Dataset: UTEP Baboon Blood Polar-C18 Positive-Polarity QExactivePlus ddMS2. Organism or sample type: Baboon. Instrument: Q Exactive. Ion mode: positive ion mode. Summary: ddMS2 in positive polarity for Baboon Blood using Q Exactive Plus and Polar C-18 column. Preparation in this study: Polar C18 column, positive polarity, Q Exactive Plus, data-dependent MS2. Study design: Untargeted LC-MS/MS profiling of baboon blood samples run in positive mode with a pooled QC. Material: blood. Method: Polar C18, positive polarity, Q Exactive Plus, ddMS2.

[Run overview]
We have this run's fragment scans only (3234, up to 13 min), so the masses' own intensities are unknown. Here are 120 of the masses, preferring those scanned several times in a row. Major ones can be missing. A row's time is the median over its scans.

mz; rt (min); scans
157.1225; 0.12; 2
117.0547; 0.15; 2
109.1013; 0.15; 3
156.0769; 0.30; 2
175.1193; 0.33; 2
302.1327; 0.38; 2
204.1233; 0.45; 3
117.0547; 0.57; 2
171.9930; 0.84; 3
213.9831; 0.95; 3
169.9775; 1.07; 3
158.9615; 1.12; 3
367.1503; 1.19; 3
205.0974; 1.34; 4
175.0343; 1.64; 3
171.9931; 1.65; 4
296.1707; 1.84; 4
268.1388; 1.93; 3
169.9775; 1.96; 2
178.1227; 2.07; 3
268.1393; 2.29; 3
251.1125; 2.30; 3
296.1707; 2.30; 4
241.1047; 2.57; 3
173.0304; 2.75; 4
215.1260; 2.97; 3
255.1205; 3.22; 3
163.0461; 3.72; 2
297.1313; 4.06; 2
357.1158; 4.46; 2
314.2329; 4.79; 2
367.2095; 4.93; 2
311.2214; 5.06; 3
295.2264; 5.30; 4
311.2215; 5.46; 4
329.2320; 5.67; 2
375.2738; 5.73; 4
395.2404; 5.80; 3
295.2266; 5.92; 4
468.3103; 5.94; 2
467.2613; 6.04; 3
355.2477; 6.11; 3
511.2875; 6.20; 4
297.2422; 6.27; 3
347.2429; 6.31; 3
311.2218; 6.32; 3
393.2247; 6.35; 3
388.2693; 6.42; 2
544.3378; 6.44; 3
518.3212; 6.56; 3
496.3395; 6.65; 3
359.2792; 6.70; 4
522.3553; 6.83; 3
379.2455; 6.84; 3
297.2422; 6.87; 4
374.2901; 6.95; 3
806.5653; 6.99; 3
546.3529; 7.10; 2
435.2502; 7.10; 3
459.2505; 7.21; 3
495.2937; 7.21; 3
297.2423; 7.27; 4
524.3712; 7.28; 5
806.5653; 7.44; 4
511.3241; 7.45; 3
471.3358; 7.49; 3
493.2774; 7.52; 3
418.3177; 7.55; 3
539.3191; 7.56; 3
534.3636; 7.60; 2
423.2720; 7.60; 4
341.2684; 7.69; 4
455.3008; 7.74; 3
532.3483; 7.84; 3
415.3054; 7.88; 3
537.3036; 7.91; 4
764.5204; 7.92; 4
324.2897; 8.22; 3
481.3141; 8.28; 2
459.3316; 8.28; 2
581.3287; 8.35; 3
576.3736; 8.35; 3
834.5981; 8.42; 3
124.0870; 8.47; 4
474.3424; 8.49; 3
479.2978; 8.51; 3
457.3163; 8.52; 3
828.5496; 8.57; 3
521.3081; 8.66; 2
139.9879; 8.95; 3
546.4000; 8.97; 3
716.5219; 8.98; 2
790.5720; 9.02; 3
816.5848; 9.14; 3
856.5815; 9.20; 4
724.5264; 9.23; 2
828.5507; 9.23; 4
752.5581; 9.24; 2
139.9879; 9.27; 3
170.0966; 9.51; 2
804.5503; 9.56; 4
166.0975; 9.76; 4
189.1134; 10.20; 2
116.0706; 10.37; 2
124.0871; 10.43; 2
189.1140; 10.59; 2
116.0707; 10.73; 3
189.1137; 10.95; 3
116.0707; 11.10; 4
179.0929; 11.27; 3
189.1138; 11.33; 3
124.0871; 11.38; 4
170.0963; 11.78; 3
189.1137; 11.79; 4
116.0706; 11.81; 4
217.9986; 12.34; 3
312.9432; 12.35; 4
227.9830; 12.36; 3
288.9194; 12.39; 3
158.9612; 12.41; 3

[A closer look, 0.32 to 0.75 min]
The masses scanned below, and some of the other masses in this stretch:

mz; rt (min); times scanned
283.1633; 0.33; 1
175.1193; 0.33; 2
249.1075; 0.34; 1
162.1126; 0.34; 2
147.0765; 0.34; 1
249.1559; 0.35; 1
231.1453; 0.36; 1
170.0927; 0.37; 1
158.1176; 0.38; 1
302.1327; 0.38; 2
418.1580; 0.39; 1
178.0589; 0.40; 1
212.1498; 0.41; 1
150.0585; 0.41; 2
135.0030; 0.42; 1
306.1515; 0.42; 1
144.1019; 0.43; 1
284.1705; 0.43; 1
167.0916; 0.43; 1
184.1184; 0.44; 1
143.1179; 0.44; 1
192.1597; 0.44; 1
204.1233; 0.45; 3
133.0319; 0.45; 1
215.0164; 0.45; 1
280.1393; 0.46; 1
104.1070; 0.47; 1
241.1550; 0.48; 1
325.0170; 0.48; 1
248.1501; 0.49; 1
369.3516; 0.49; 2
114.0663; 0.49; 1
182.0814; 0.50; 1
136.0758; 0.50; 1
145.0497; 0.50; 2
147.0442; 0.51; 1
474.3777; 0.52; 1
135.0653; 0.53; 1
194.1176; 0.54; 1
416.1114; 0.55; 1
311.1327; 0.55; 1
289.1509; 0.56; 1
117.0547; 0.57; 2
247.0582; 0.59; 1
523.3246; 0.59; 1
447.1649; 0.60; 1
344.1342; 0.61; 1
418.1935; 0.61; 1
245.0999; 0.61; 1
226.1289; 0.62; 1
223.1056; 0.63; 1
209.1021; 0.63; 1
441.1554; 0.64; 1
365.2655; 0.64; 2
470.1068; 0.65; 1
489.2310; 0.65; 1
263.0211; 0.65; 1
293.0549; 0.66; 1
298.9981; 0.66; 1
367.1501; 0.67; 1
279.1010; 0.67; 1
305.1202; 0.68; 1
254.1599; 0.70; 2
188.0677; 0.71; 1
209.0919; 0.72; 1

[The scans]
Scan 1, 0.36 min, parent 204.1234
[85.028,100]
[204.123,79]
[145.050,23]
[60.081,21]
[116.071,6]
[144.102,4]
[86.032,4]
[M]+ of Acetylcarnitine (C9H18NO4); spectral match. [N+](C)(C)(C)CC(CC(=O)O)OC(C)=O. (Lipids and lipid-like molecules / Fatty Acyls).
Assigned peaks: 204.123: precursor; 145.050: C6H9O4+; 144.102: C7H14NO2+; 85.028: C4H5O2+ acylcarnitine marker; 60.081: C3H10N+ protonated trimethylamine

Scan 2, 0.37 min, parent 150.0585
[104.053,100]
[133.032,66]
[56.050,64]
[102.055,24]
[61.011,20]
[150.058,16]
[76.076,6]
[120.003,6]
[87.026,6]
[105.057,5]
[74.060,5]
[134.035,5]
[M+H]+, C5H11NO2S, CSCCC(N)C(=O)O, Methionine [level 2]. (Organic acids and derivatives > Carboxylic acids and derivatives).
Assigned peaks: 150.058: precursor; 133.032: C5H9O2S+; 104.053: C4H10NS+; 102.055: C4H8NO2+; 87.026: C4H7S+; 74.060: C3H8NO+; 61.011: C2H5S+; 56.050: C3H6N+

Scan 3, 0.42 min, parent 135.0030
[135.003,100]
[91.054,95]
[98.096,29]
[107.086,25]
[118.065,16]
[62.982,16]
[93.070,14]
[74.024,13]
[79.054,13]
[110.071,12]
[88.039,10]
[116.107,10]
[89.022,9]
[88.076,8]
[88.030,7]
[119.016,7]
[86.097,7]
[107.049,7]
No formula scored well. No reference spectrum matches.

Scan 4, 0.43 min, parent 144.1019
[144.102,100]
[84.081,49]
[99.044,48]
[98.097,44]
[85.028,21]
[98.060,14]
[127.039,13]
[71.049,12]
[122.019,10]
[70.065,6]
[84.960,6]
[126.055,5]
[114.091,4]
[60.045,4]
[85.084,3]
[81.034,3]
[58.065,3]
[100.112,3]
Ion formula C7H14NO2+; adduct and structure open. (p = 0.99).
Assigned peaks: 144.102: precursor; 114.091: C6H12NO+; 100.112: C6H14N+; 99.044: C5H7O2+; 98.097: C6H12N+; 98.060: C5H8NO+; 85.028: C4H5O2+; 84.081: C5H10N+; 81.034: C5H5O+; 71.049: C4H7O+; 70.065: C4H8N+; 60.045: C2H6NO+; 58.065: C3H8N+

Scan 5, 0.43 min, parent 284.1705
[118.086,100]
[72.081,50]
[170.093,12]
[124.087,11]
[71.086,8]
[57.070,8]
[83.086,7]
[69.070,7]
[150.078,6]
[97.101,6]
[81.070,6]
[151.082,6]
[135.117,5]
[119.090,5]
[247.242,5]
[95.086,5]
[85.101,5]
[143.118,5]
Best ion formula, uncertain: C11H26NO7+. This spectrum alone may not be enough to confirm it. (p = 0.64).
Assigned peaks: 135.117: C10H15+; 97.101: C7H13+; 95.086: C7H11+; 85.101: C6H13+; 83.086: C6H11+; 81.070: C6H9+; 71.086: C5H11+; 69.070: C5H9+; 57.070: C4H9+

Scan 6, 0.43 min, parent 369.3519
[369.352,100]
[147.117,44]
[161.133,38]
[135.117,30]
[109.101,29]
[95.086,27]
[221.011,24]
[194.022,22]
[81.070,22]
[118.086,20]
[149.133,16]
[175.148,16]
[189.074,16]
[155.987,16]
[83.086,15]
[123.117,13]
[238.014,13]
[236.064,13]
Ion formula C27H45+; adduct and structure open. (p = 0.97). Class: Steroids and steroid derivatives.
Ranked candidates: Cholesterol, CC(C)CCCC(C)C1CCC2C3CC=C4CC(O)CCC4(C)C3CCC12C as [M+H-H2O]+ 0.28; 9,10-seco-5,7,10(19)-cholestatriene, C=C1CCCCC1=CC=C1CCCC2(C)C1CCC2C(C)CCCC(C)C as [M+H]+ 0.04; CC(C)CCCC(C)C1CCC2C3CC(O)C4=CCCCC4(C)C3CCC12C as [M+H-H2O]+ 0.03; none of these 0.65
Assigned peaks: 369.352: precursor; 175.148: C13H19+; 161.133: C12H17+; 149.133: C11H17+; 147.117: C11H15+; 135.117: C10H15+; 123.117: C9H15+; 109.101: C8H13+; 95.086: C7H11+; 83.086: C6H11+; 81.070: C6H9+

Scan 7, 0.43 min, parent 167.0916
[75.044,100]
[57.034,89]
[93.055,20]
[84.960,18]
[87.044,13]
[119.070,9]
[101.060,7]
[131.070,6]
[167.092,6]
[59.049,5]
Ion formula C6H15O5+; adduct and structure open. (p = 1.00). Class: Glycerolipids.
Assigned peaks: 167.092: precursor; 131.070: C6H11O3+; 119.070: C5H11O3+; 101.060: C5H9O2+; 93.055: C3H9O3+; 87.044: C4H7O2+; 75.044: C3H7O2+; 59.049: C3H7O+; 57.034: C3H5O+

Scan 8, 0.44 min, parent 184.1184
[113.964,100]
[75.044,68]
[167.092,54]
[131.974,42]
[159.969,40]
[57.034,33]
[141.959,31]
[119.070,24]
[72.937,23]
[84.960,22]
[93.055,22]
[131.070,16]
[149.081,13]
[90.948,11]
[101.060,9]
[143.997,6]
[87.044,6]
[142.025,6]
Best ion formula, uncertain: C6H18NO5+. Another ion of the same compound would help confirm this. Much of the strong signal is not assigned to this ion.

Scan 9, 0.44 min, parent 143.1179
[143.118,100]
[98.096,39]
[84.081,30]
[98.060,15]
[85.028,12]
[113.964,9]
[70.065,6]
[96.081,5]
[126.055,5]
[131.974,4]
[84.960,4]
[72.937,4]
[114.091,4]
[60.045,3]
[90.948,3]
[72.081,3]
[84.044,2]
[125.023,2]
Ion formula C7H15N2O+; adduct and structure open. (p = 0.96).
Ranked candidates for C7H16N2O2 [M+H-H2O]+: N-Methyllysine, CNCCCCC(N)C(=O)O 0.22; none of these 0.78
Assigned peaks: 143.118: precursor; 114.091: C6H12NO+; 98.096: C6H12N+; 98.060: C5H8NO+; 96.081: C6H10N+; 84.081: C5H10N+; 84.044: C4H6NO+; 72.081: C4H10N+; 70.065: C4H8N+; 60.045: C2H6NO+

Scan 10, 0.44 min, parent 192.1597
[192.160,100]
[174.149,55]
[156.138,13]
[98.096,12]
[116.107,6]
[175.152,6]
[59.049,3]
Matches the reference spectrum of Triisopropanolamine. Formula C9H21NO3, ion [M+H]+, structure CC(O)CN(CC(C)O)CC(C)O.
Assigned peaks: 192.160: precursor; 174.149: C9H20NO2+; 156.138: C9H18NO+; 116.107: C6H14NO+; 98.096: C6H12N+; 59.049: C3H7O+

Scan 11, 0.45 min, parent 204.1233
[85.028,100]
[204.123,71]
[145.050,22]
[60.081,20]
[M]+, C9H18NO4, CC(=O)OC(CC(=O)O)C[N+](C)(C)C, Acetylcarnitine [level 2] Shorthand CAR 2:0.
Assigned peaks: 204.123: precursor; 145.050: C6H9O4+; 85.028: C4H5O2+ acylcarnitine marker; 60.081: C3H10N+ protonated trimethylamine

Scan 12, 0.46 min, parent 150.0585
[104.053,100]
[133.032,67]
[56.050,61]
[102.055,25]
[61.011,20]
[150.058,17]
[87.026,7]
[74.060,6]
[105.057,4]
Level 2: Methionine | C5H11NO2S | [M+H]+ | CSCCC(N)C(=O)O.
Assigned peaks: 150.058: precursor; 133.032: C5H9O2S+; 104.053: C4H10NS+; 102.055: C4H8NO2+; 87.026: C4H7S+; 74.060: C3H8NO+; 61.011: C2H5S+; 56.050: C3H6N+

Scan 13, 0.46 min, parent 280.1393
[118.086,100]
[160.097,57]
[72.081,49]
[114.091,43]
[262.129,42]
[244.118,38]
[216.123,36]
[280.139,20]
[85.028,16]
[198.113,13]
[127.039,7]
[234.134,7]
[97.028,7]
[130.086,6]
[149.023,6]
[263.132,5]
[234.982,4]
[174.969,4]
Ion C11H22NO7+, likely [M+H]+ of C11H21NO7; structure open. (p = 0.96).
Ranked candidates for C11H21NO7 [M+H]+: CC(C)C(NC(C=O)C(O)C(O)C(O)CO)C(=O)O 0.15; N-(1-deoxy-fructopyranos-1-yl)-valine betaine, CC(C)C(NCC1(O)OCC(O)C(O)C1O)C(=O)O 0.10; CC(C)C(NCC(=O)C(O)C(O)C(O)CO)C(=O)O 0.07; N-(1-Deoxy-1-fructosyl)valine, CC(C)C(NCC1(O)OC(CO)C(O)C1O)C(=O)O 0.05; CC(C)C(NC1OC(CO)C(O)C(O)C1O)C(=O)O 0.04; none of these 0.59
Assigned peaks: 280.139: precursor; 262.129: C11H20NO6+; 244.118: C11H18NO5+; 234.134: C10H20NO5+; 216.123: C10H18NO4+; 198.113: C10H16NO3+; 160.097: C7H14NO3+; 149.023: C8H5O3+; 130.086: C6H12NO2+; 127.039: C6H7O3+; 118.086: C5H12NO2+; 114.091: C6H12NO+; 97.028: C5H5O2+; 85.028: C4H5O2+; 72.081: C4H10N+

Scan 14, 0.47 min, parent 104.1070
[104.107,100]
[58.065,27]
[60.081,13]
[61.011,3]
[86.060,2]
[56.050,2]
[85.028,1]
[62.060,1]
Ion formula C5H14NO+; adduct and structure open. (p = 1.00).
Assigned peaks: 104.107: precursor; 62.060: C2H8NO+; 60.081: C3H10N+; 58.065: C3H8N+; 56.050: C3H6N+

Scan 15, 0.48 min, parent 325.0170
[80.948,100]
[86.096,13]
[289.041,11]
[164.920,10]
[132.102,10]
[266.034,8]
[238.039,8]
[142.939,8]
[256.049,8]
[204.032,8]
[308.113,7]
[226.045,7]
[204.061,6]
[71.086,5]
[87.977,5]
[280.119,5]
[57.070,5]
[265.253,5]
Mass differences fit HCl to 289.041. By mass alone: 86.096 C5H12N+, 71.086 C5H11+. No formula scored well. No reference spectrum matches.

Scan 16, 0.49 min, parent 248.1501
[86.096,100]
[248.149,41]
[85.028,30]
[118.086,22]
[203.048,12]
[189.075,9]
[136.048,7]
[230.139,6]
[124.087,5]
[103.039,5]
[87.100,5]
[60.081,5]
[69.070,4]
A weak lead: CAR 4:0;O, C11H21NO5, [M+H]+. A better scan would help confirm this. (p = 0.52).
Assigned peaks: 248.149: precursor; 230.139: C11H20NO4+; 189.075: C8H13O5+; 118.086: C5H12NO2+; 103.039: C4H7O3+; 86.096: C5H12N+; 85.028: C4H5O2+; 69.070: C5H9+; 60.081: C3H10N+

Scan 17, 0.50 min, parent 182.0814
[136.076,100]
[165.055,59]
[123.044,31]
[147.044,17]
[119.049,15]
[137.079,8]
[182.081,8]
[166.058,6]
Neutral formula C9H11NO3 ([M+H]+); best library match Tyrosine, SMILES NC(Cc1ccc(O)cc1)C(=O)O.
Assigned peaks: 182.081: precursor; 165.055: C9H9O3+; 147.044: C9H7O2+; 136.076: C8H10NO+; 123.044: C7H7O2+; 119.049: C8H7O+

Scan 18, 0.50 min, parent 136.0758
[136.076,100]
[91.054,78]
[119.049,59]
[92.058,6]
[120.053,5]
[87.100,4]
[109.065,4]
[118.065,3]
Ion formula C8H10NO+; adduct and structure open. Possibly formed in the source. (p = 1.00).
Assigned peaks: 136.076: precursor; 119.049: C8H7O+; 118.065: C8H8N+; 109.065: C7H9O+; 91.054: C7H7+

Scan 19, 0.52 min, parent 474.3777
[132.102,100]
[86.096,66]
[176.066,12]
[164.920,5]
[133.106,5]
By mass alone: 132.102 C6H14NO2+, 86.096 C5H12N+. Often a marker: 86.096 (leucine or isoleucine immonium); isomers are possible. Tentative formulas, best first: C26H52NO6+, score 0.18. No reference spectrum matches.

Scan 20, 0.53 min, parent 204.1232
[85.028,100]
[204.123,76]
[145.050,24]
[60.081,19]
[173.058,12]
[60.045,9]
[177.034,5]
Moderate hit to Acetylcarnitine, CC(=O)OC(CC(=O)O)C[N+](C)(C)C; C9H18NO4 as [M]+. The formula is firmer than the structure. Compound class: Fatty Acyls.
Assigned peaks: 204.123: precursor; 145.050: C6H9O4+; 85.028: C4H5O2+; 60.081: C3H10N+

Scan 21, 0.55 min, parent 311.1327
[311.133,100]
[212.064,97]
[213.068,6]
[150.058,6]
Ion C11H20N4NaO5+, likely [M+Na]+ of C11H20N4O5; structure open. (p = 0.96).
Assigned peaks: 311.133: precursor; 212.064: C6H11N3NaO4+

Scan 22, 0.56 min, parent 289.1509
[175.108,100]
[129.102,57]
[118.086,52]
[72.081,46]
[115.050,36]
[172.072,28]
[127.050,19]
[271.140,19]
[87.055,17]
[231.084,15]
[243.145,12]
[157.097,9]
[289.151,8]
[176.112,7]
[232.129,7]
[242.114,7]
Elutes with scan 21, and together they fit one molecule, C11H20N4O5, as [M+Na]+ there and [M+H]+ here. That would make the ion C11H21N4O5+.
Ranked candidates for C11H20N4O5 [M+H]+: CC(C)C(NC(=O)CNC(=O)CNC(=O)CN)C(=O)O (in silico) 0.22; none of these 0.78
Assigned peaks: 289.151: precursor; 271.140: C11H19N4O4+; 243.145: C10H19N4O3+; 242.114: C10H16N3O4+; 232.129: C9H18N3O4+; 175.108: C7H15N2O3+; 172.072: C6H10N3O3+; 157.097: C7H13N2O2+; 129.102: C6H13N2O+; 127.050: C5H7N2O2+; 118.086: C5H12NO2+; 115.050: C4H7N2O2+; 87.055: C3H7N2O+; 72.081: C4H10N+

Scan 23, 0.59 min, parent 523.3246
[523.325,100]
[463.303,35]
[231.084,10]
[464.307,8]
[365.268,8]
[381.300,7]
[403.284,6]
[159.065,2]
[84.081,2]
Ion C27H48NaO8+, likely [M+Na]+ of C27H48O8; structure open. (p = 0.93).
Ranked candidates for C27H48O8 [M+Na]+: 2,3-diacetyloxypropyl 12-acetyloxyoctadecanoate, CCCCCCC(CCCCCCCCCCC(=O)OCC(COC(C)=O)OC(C)=O)OC(C)=O 0.18; CCCCCCCC(CCCCCCCCCC(=O)OCC(COC(C)=O)OC(C)=O)OC(C)=O 0.09; 2,3-diacetyloxypropyl 3-acetyloxyoctadecanoate, CCCCCCCCCCCCCCCC(CC(=O)OCC(COC(C)=O)OC(C)=O)OC(C)=O 0.05; 1,3-diacetyloxypropan-2-yl 12-acetyloxyoctadecanoate, CCCCCCC(CCCCCCCCCCC(=O)OC(COC(C)=O)COC(C)=O)OC(C)=O 0.05; 1,3-diacetyloxypropan-2-yl 9-acetyloxyoctadecanoate, CCCCCCCCCC(CCCCCCCC(=O)OC(COC(C)=O)COC(C)=O)OC(C)=O 0.04; none of these 0.59
Assigned peaks: 523.325: precursor; 463.303: C25H44NaO6+; 381.300: C23H41O4+; 231.084: C8H16NaO6+; 159.065: C7H11O4+

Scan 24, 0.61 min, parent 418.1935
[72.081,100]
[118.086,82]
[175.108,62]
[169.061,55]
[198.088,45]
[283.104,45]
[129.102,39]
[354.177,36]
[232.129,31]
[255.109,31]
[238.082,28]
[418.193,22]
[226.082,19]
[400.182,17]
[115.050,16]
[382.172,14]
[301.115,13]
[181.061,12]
Ion C16H28N5O8+, likely [M+H]+ of C16H27N5O8; structure open. (p = 1.00). Class: Polypeptides.
Ranked candidates for C16H27N5O8 [M+H]+: CC(C)C(NC(=O)CNC(=O)CNC(=O)CNC(=O)C(N)CCC(=O)O)C(=O)O (in silico) 0.21; none of these 0.79
Assigned peaks: 418.193: precursor; 400.182: C16H26N5O7+; 382.172: C16H24N5O6+; 354.177: C15H24N5O5+; 301.115: C11H17N4O6+; 283.104: C11H15N4O5+; 255.109: C10H15N4O4+; 238.082: C10H12N3O4+; 232.129: C9H18N3O4+; 226.082: C9H12N3O4+; 198.088: C8H12N3O3+; 181.061: C8H9N2O3+; 175.108: C7H15N2O3+; 169.061: C7H9N2O3+; 129.102: C6H13N2O+; 118.086: C5H12NO2+; 115.050: C4H7N2O2+; 72.081: C4H10N+

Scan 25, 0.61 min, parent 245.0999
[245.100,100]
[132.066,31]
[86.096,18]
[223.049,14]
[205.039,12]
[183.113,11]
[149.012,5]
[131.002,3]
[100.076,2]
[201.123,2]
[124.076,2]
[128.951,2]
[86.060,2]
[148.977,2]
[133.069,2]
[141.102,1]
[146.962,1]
By mass alone: 124.076 C7H10NO+, 100.076 C5H10NO+, 86.096 C5H12N+, 86.060 C4H8NO+. Often a marker: 86.096 (leucine or isoleucine immonium); isomers are possible. No formula scored well. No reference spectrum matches.

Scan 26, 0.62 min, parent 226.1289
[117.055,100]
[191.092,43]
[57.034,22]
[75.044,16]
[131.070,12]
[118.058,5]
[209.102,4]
Ion formula C8H20NO6+; adduct and structure open. (p = 1.00). Class: Glycerolipids.
Assigned peaks: 209.102: C8H17O6+; 191.092: C8H15O5+; 131.070: C6H11O3+; 117.055: C5H9O3+; 75.044: C3H7O2+; 57.034: C3H5O+

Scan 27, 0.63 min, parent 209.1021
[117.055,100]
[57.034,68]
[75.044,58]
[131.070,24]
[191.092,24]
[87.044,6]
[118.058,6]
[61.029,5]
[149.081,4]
Ion C8H17O6+, likely [M+H]+ of C8H16O6; structure open. (p = 0.99). Class: Glycerolipids.
Assigned peaks: 191.092: C8H15O5+; 149.081: C6H13O4+; 131.070: C6H11O3+; 117.055: C5H9O3+; 87.044: C4H7O2+; 75.044: C3H7O2+; 61.029: C2H5O2+; 57.034: C3H5O+

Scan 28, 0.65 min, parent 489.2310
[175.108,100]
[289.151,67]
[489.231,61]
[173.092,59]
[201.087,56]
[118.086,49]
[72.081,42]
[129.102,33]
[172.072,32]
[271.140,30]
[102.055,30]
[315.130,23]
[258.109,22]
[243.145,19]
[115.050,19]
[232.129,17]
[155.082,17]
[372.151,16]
Ion C19H33N6O9+, likely [M+H]+ of C19H32N6O9; structure open. (p = 0.99).
Assigned peaks: 489.231: precursor; 372.151: C14H22N5O7+; 315.130: C12H19N4O6+; 289.151: C11H21N4O5+; 271.140: C11H19N4O4+; 258.109: C10H16N3O5+; 243.145: C10H19N4O3+; 232.129: C9H18N3O4+; 201.087: C8H13N2O4+; 175.108: C7H15N2O3+; 173.092: C7H13N2O3+; 172.072: C6H10N3O3+; 155.082: C7H11N2O2+; 129.102: C6H13N2O+; 118.086: C5H12NO2+; 115.050: C4H7N2O2+; 102.055: C4H8NO2+; 72.081: C4H10N+

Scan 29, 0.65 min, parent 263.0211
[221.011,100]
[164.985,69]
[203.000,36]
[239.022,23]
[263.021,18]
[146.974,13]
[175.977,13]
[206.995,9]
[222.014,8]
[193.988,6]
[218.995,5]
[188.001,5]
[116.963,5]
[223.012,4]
Probably not a sample metabolite as such: iron adduct ion, FeC8H15O6+. (p = 0.85)

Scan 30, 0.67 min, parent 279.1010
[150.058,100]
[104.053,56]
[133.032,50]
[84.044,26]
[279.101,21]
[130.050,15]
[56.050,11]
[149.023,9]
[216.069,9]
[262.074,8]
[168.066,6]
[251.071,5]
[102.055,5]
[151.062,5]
gamma-Glutamylmethionine, C10H18N2O5S, [M+H]+, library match (level 2). SMILES CSCCC(N=C(O)CCC(N)C(=O)O)C(=O)O.
Assigned peaks: 279.101: precursor; 262.074: C10H16NO5S+; 216.069: C9H14NO3S+; 168.066: C8H10NO3+; 150.058: C5H12NO2S+; 133.032: C5H9O2S+; 130.050: C5H8NO3+; 104.053: C4H10NS+; 102.055: C4H8NO2+; 84.044: C4H6NO+; 56.050: C3H6N+

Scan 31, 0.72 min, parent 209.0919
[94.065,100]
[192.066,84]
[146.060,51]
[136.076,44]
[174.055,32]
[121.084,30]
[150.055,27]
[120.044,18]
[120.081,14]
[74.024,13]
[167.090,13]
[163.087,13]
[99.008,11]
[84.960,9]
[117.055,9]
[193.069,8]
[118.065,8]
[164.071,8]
C10H12N2O3, seen as [M+H]+. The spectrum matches Kynurenine, c1(N)ccccc1C(=O)CC(N)C(=O)O (MSI level 2).
Assigned peaks: 192.066: C10H10NO3+; 174.055: C10H8NO2+; 164.071: C9H10NO2+; 163.087: C9H11N2O+; 150.055: C8H8NO2+; 146.060: C9H8NO+; 136.076: C8H10NO+; 120.044: C7H6NO+; 118.065: C8H8N+; 99.008: C4H3O3+; 94.065: C6H8N+; 74.024: C2H4NO2+

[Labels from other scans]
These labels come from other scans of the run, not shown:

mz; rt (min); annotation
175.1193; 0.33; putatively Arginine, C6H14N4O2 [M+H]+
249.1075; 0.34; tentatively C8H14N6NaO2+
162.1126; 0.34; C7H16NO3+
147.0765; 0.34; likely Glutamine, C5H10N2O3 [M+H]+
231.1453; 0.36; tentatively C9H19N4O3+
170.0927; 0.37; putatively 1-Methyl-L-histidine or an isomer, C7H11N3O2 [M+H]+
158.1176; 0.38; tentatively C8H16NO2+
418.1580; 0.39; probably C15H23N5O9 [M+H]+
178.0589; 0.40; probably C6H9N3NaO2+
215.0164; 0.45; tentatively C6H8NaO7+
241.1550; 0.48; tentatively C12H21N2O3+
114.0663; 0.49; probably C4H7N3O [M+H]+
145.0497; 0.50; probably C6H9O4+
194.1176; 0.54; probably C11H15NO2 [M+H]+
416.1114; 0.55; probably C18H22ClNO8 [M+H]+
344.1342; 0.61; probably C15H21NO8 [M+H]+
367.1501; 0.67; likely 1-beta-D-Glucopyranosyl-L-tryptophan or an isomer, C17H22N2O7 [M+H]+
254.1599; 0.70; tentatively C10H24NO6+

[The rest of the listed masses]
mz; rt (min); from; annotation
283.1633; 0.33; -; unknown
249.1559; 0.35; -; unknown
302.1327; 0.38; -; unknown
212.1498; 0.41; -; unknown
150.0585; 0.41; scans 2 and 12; putatively Methionine, C5H11NO2S [M+H]+
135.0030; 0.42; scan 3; unknown
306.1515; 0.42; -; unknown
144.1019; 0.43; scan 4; C7H14NO2+
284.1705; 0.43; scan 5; tentatively C11H26NO7+
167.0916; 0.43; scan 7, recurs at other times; C6H15O5+ (perhaps background, or a peak's tail)
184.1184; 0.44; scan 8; tentatively C6H18NO5+ (the spectrum may be mixed)
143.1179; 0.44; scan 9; C7H15N2O+
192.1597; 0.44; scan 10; putatively Triisopropanolamine, C9H21NO3 [M+H]+, usually a lab contaminant
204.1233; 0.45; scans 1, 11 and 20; putatively Acetylcarnitine, C9H18NO4 [M]+
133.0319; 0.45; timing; probably [M+H-NH3]+ of the molecule that gives 150.0585 (putatively Methionine)
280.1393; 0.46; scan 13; probably C11H21NO7 [M+H]+
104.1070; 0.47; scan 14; C5H14NO+
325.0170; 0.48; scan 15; unknown
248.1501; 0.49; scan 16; tentatively CAR 4:0;O, C11H21NO5 [M+H]+
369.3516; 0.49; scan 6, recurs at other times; C27H45+ (perhaps background, or a peak's tail)
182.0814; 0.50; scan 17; putatively Tyrosine, C9H11NO3 [M+H]+
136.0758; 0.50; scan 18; C8H10NO+
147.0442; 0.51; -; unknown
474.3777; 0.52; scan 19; unknown
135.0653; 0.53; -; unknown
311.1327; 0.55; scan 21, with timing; probably [M+Na]+ of the molecule that gives 289.1509 (C11H20N4O5)
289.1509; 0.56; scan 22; probably C11H20N4O5 [M+H]+
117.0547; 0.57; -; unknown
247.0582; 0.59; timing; probably [M+K]+ of the molecule that gives 209.1021 (C8H16O6)
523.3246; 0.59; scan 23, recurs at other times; probably C27H48O8 [M+Na]+ (perhaps background, or a peak's tail)
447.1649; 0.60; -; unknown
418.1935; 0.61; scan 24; probably C16H27N5O8 [M+H]+
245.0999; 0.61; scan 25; unknown
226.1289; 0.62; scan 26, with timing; probably [M+NH4]+ of the molecule that gives 209.1021 (C8H16O6)
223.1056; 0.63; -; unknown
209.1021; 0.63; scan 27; probably C8H16O6 [M+H]+
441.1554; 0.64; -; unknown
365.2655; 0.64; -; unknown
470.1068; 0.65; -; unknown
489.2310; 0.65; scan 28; probably C19H32N6O9 [M+H]+
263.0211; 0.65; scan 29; probably an iron adduct ion
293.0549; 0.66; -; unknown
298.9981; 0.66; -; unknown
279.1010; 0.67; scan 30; putatively gamma-Glutamylmethionine, C10H18N2O5S [M+H]+
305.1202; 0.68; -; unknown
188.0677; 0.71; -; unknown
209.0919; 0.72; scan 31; putatively Kynurenine, C10H12N2O3 [M+H]+

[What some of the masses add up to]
- At 0.41 min, 2 masses probably come from one molecule, putatively Methionine (C5H11NO2S): 150.0585 [M+H]+ and 133.0319 [M+H-NH3]+.
- At 0.56 min, 2 masses probably come from one molecule, C11H20N4O5: 289.1509 [M+H]+ and 311.1327 [M+Na]+.
- At 0.63 min, 3 masses probably come from one molecule, C8H16O6: 209.1021 [M+H]+, 226.1289 [M+NH4]+ and 247.0582 [M+K]+.